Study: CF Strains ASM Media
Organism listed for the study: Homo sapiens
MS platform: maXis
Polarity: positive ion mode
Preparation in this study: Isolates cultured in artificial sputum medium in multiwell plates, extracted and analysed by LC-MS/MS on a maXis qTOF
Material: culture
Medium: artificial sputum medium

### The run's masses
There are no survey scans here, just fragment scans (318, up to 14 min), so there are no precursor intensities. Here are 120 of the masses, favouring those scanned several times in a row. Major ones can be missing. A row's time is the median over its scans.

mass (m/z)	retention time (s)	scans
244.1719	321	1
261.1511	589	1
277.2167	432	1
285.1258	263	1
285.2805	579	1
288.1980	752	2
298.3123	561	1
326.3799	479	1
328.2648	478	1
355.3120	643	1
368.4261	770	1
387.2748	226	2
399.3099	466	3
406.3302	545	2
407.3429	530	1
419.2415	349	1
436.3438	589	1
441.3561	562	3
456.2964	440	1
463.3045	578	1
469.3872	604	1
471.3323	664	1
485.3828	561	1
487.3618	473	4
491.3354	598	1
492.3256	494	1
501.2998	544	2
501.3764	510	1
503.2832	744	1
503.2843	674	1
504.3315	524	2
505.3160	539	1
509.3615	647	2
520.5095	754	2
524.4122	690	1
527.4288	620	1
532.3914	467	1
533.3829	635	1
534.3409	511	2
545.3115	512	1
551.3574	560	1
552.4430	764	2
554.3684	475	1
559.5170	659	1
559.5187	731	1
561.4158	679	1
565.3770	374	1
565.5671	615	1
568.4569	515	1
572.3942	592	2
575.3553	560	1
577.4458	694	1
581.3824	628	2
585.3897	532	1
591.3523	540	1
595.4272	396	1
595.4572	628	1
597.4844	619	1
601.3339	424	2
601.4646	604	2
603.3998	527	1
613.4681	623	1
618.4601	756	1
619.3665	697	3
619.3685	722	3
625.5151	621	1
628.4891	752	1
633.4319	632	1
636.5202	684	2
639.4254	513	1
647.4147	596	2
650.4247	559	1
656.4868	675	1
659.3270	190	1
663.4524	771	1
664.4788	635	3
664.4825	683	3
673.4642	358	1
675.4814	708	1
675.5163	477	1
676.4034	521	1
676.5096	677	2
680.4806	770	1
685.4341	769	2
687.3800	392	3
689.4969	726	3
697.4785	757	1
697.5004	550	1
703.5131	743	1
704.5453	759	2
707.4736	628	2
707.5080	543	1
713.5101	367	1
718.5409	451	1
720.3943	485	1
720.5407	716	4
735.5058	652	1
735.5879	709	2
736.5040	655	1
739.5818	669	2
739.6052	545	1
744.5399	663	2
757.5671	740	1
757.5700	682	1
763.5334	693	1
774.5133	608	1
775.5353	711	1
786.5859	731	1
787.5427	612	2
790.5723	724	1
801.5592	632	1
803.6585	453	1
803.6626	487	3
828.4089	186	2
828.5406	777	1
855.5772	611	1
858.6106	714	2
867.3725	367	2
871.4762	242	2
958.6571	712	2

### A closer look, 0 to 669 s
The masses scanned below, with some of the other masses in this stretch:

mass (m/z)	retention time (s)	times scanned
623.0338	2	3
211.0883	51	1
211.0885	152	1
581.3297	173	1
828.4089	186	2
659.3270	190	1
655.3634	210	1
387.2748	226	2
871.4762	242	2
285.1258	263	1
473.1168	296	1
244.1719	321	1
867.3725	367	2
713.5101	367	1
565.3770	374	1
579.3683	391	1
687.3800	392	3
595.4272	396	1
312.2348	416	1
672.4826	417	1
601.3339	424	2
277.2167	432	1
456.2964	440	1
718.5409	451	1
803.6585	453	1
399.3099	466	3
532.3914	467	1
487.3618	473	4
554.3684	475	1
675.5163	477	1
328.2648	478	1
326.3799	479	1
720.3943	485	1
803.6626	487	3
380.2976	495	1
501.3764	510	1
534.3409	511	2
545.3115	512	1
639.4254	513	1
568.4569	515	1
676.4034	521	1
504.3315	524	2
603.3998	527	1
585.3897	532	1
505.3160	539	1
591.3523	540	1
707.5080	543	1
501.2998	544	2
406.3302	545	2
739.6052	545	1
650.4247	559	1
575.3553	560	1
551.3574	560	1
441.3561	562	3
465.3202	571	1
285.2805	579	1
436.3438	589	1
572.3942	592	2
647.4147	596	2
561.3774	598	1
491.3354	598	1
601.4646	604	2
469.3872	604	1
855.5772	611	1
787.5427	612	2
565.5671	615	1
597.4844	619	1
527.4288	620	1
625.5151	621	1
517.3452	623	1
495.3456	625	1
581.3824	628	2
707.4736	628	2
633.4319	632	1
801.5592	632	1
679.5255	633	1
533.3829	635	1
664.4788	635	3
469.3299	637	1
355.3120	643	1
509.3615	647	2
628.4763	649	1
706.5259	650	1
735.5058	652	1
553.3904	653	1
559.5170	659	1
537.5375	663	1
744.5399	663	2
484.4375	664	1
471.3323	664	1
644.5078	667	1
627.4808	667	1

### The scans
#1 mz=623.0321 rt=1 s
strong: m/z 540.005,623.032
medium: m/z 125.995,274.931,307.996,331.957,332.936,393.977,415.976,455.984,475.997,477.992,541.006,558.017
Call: Unknown.

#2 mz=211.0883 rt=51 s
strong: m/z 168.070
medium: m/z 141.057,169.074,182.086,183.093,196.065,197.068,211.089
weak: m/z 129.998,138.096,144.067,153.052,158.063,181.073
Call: Ion formula probably C13H11N2O+. This scan alone may not settle the call.

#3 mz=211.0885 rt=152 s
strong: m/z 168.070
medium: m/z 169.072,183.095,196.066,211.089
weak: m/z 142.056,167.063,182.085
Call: The ion is C13H11N2O+. This scan alone may not settle the call. Much of the strong signal is not assigned to this ion.

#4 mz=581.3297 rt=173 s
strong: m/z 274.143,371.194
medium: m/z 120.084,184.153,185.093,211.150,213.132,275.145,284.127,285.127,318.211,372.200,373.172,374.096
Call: No annotation.

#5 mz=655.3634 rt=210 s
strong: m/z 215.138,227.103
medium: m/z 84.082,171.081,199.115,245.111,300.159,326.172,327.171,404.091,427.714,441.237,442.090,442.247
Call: Fragments with one fitting formula: 84.082 C5H10N+. Commonly read as 84.082 (lysine or pipecolate immonium), though other structures fit.

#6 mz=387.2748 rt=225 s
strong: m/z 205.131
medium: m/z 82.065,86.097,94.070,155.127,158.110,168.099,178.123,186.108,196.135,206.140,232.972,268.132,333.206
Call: The ion is C20H36N4NaO2+. This scan alone may not settle the call. (p = 0.94).
Fragment ions:
- 205.131: C10H18N2NaO+
- 178.123: C11H16NO+
- 168.099: C7H15NNaO2+
- 155.127: C5H16N4Na+
- 86.097: C5H12N+
- 82.065: C5H8N+

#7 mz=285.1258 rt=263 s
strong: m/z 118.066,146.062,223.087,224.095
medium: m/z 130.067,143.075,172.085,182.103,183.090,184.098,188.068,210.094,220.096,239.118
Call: Precursor loses C2H5NO2 to 210.094. Fragments with one fitting formula: 118.066 C8H8N+.

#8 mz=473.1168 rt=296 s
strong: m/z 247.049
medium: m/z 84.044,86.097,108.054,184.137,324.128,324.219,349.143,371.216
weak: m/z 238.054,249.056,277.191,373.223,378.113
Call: Fragments with one fitting formula: 86.097 C5H12N+, 84.044 C4H6NO+.

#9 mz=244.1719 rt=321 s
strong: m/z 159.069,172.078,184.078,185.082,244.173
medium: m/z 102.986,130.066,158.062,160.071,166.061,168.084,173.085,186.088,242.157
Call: Fragments with one fitting formula: 130.066 C9H8N+. Commonly read as 130.066 (indole methylene), though other structures fit.

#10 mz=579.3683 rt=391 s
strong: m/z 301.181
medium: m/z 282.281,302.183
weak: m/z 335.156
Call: The ion is C34H52NaO6+. (p = 0.94).
Fragment ions:
- 301.181: C19H25O3+

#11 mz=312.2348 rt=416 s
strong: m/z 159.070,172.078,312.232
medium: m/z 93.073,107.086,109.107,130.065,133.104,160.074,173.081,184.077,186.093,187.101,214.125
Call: The ion is C21H30NO+. This scan alone may not settle the call. Much of the strong signal is not assigned to this ion.

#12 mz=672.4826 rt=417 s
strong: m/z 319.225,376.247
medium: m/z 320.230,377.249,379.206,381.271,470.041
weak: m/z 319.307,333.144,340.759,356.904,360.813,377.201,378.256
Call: Ion formula probably C40H66NO7+. (p = 0.60).
Fragment ions:
- 376.247: C22H34NO4+
- 319.225: C20H31O3+

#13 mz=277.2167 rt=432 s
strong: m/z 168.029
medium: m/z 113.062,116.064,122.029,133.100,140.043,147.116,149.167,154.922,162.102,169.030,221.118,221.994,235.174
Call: Ion formula probably C18H29O2+. Much of the strong signal is not assigned to this ion.

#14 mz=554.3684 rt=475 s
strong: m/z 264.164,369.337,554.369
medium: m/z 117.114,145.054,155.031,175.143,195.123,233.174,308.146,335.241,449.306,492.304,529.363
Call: Fragments with one fitting formula: 117.114 C4H13N4+.

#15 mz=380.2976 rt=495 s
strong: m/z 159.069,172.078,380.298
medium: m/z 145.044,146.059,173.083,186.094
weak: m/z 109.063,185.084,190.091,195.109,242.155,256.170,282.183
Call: Ion formula probably C26H38NO+. This scan alone may not settle the call.

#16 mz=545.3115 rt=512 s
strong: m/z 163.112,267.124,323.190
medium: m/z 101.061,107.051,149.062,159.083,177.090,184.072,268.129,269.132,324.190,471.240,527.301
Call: The ion is C31H45O8+. (p = 0.93).
Ranked candidates for C31H44O8 [M+H]+:
- CC(C)(C)c1cc(CCC(=O)OCC(CO)(CO)COC(=O)CCc2ccc(O)c(C(C)(C)C)c2)ccc1O 0.20
- 20-Methoxy-Fijianolide A, C=C1CC(C)CC2CC=CC(CC=CC(=O)OC3CC(OC3(C=CC3CC(C)=CCO3)OC)C(O)C(O)C1)O2 0.04
- something else 0.76
Fragment ions:
- 527.301: C31H43O7+
- 471.240: C27H35O7+
- 267.124: C14H19O5+
- 177.090: C11H13O2+
- 163.112: C11H15O+
- 101.061: C5H9O2+

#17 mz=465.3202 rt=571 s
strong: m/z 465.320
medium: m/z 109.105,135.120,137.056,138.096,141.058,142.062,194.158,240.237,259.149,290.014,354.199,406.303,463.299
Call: Unknown.

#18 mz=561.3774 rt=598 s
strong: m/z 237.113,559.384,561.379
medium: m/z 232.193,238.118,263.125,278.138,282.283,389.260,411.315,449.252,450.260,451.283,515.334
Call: Precursor loses C2H6O to 515.334.

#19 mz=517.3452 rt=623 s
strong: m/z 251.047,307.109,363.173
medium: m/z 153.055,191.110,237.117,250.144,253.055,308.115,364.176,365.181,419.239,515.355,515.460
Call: C31H50O4P+; most likely C31H49O4P as [M+H]+. No structure assigned. (p = 0.88). Class: Organic phosphoric acids and derivatives. This scan alone may not settle the call.
Ranked candidates for C31H49O4P [M+H]+:
- CC(C)OP(=O)(Oc1ccc(C(C)(C)C)cc1C(C)(C)C)Oc1ccc(C(C)(C)C)cc1C(C)(C)C (in silico) 0.13
- CCCOP(=O)(Oc1ccc(C(C)(C)C)cc1C(C)(C)C)Oc1ccc(C(C)(C)C)cc1C(C)(C)C (in silico) 0.06
- something else 0.81
Fragment ions:
- 363.173: C20H28O4P+
- 307.109: C16H20O4P+

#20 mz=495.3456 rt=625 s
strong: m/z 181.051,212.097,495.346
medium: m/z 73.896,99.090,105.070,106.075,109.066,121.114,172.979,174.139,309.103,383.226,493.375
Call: Fragments with one fitting formula: 105.070 C8H9+.

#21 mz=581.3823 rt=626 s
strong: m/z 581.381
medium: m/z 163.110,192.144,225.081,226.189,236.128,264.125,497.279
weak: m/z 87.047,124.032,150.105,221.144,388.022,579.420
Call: No annotation.

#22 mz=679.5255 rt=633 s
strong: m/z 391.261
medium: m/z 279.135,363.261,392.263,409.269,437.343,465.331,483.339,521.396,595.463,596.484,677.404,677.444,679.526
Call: Formula candidates: C39H71N2O7+ 0.09.

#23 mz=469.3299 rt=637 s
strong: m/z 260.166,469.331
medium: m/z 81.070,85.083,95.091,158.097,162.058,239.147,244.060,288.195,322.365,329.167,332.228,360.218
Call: Fragments with one fitting formula: 158.097 C11H12N+, 81.070 C6H9+.

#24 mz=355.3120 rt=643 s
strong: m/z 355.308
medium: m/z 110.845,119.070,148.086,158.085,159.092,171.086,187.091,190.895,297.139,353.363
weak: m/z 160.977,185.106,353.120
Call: Ion formula probably C24H39N2+. This scan alone may not settle the call.

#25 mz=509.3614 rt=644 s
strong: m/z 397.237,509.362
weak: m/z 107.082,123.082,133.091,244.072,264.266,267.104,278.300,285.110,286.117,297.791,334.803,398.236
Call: Fragments with one fitting formula: 123.082 C8H11O+.

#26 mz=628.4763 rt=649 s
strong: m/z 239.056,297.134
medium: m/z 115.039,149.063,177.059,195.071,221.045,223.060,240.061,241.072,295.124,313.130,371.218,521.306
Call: Fragments with one fitting formula: 115.039 C5H7O3+.

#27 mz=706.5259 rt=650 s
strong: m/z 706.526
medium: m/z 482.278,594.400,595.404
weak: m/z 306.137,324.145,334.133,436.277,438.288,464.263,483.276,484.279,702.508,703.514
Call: Ion formula probably C41H72NO8+.
Fragment ions:
- 706.526: C41H72NO8+ (precursor)
- 594.400: C33H56NO8+
- 482.278: C25H40NO8+
- 464.263: C25H38NO7+
- 438.288: C24H40NO6+
- 324.145: C16H22NO6+

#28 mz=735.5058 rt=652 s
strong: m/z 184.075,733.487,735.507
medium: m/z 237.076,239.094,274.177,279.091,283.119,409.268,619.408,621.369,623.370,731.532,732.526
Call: Not annotated.

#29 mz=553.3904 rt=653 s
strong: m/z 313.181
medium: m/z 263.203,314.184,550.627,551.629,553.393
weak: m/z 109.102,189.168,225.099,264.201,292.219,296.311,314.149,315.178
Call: Tentatively vitamin e succinate, Cc1c(C)c2c(c(C)c1OC(=O)CCC(=O)O)CCC(C)(CCCC(C)CCCC(C)CCCC(C)C)O2 or a related isomer (C33H54O5, [M+Na]+). This scan alone may not settle the call. (p = 0.57).
Fragment ions:
- 553.393: C33H54NaO5+ (precursor)
- 313.181: C20H25O3+
- 109.102: C8H13+

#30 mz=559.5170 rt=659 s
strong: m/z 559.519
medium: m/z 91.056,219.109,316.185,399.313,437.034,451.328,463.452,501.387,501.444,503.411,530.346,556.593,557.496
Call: The ion is C34H68N2NaO2+. This ion alone may not settle the call. Much of the strong signal is not assigned to this ion.

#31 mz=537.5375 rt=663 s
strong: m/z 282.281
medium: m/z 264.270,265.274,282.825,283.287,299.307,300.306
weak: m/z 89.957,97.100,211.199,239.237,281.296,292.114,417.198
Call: Ion formula probably C34H69N2O2+. (p = 0.58).
Ranked candidates for C34H68N2O2 [M+H]+:
- N-[2-(hexadecanoylamino)ethyl]hexadecanamide, CCCCCCCCCCCCCCCC(=O)NCCNC(=O)CCCCCCCCCCCCCCC 0.21
- 2-hexyl-N-[2-(2-hexyldecanoylamino)ethyl]decanamide, CCCCCCCCC(CCCCCC)C(=O)NCCNC(=O)C(CCCCCC)CCCCCCCC 0.03
- something else 0.76
Fragment ions:
- 299.307: C18H39N2O+
- 282.281: C18H36NO+
- 281.296: C18H37N2+
- 264.270: C18H34N+
- 239.237: C16H31O+

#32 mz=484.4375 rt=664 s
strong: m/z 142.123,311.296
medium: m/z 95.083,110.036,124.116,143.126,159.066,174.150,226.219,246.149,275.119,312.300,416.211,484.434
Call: Ion formula probably C29H58NO4+.

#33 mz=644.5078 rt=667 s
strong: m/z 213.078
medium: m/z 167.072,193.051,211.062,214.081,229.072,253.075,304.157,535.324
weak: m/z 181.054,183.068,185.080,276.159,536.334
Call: Ion formula probably C36H70NO8+. This scan alone may not settle the call. (p = 0.79).
Fragment ions:
- 276.159: C16H22NO3+
- 229.072: C10H13O6+
- 213.078: C10H13O5+
- 185.080: C9H13O4+
- 167.072: C9H11O3+

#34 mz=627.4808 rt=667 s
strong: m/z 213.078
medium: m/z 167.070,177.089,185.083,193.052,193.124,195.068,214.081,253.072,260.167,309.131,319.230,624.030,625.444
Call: Ion formula probably C36H67O8+. This ion alone may not settle the call. Much of the strong signal is not assigned to this ion.

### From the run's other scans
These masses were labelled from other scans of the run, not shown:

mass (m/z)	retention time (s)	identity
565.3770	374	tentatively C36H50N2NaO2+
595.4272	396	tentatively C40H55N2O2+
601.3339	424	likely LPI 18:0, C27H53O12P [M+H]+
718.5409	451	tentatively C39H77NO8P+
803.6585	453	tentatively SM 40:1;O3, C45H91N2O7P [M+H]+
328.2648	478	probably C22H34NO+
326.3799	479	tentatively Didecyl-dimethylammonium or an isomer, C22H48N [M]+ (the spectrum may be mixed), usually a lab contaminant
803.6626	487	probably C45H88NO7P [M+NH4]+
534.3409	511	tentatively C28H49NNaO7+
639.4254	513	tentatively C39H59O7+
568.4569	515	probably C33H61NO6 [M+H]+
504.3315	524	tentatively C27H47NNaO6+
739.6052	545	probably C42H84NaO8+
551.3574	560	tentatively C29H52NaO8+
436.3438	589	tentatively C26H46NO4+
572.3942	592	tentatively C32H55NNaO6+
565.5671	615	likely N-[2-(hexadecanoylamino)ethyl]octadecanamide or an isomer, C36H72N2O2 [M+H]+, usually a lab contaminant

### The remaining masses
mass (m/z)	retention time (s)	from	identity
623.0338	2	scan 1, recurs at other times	unlabelled (perhaps background, or a peak's tail)
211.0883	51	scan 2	tentatively C13H11N2O+
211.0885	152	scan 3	probably C13H11N2O+ (the spectrum may be mixed)
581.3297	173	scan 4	unlabelled
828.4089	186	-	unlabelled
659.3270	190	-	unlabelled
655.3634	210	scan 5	unlabelled
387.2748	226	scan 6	probably C20H36N4NaO2+
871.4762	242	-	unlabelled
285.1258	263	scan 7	unlabelled
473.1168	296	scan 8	unlabelled
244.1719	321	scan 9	unlabelled
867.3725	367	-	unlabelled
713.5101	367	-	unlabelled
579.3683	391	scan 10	C34H52NaO6+
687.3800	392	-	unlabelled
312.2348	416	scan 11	probably C21H30NO+ (the spectrum may be mixed)
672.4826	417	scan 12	tentatively C40H66NO7+
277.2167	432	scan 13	tentatively C18H29O2+ (the spectrum may be mixed)
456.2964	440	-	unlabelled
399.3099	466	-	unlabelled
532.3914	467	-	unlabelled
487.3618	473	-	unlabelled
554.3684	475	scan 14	unlabelled
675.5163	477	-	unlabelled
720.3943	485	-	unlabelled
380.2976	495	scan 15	tentatively C26H38NO+
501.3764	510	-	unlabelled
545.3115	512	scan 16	C31H45O8+
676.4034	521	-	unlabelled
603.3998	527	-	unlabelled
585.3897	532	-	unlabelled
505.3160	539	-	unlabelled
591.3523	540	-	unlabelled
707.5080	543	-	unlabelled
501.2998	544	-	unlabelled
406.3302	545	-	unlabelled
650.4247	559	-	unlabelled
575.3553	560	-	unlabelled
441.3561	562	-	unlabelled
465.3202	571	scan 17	unlabelled
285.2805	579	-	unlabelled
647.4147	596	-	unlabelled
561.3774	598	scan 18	unlabelled
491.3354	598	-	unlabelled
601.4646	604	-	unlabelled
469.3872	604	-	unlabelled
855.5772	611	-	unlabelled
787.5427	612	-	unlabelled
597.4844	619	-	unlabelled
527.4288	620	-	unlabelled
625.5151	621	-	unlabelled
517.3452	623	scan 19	probably C31H49O4P [M+H]+
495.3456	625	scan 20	unlabelled
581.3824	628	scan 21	unlabelled
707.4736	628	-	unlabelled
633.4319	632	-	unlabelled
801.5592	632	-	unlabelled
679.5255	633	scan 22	unlabelled
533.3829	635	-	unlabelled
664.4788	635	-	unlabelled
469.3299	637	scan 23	unlabelled
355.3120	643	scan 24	tentatively C24H39N2+
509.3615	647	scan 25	unlabelled
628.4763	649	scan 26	unlabelled
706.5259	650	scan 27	tentatively C41H72NO8+
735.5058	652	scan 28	unlabelled
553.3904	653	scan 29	tentatively vitamin e succinate or an isomer, C33H54O5 [M+Na]+
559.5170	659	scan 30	probably C34H68N2NaO2+ (the spectrum may be mixed)
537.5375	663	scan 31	tentatively C34H69N2O2+
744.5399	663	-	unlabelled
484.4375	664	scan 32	tentatively C29H58NO4+
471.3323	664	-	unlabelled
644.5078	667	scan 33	tentatively C36H70NO8+
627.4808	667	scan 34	tentatively C36H67O8+ (the spectrum may be mixed)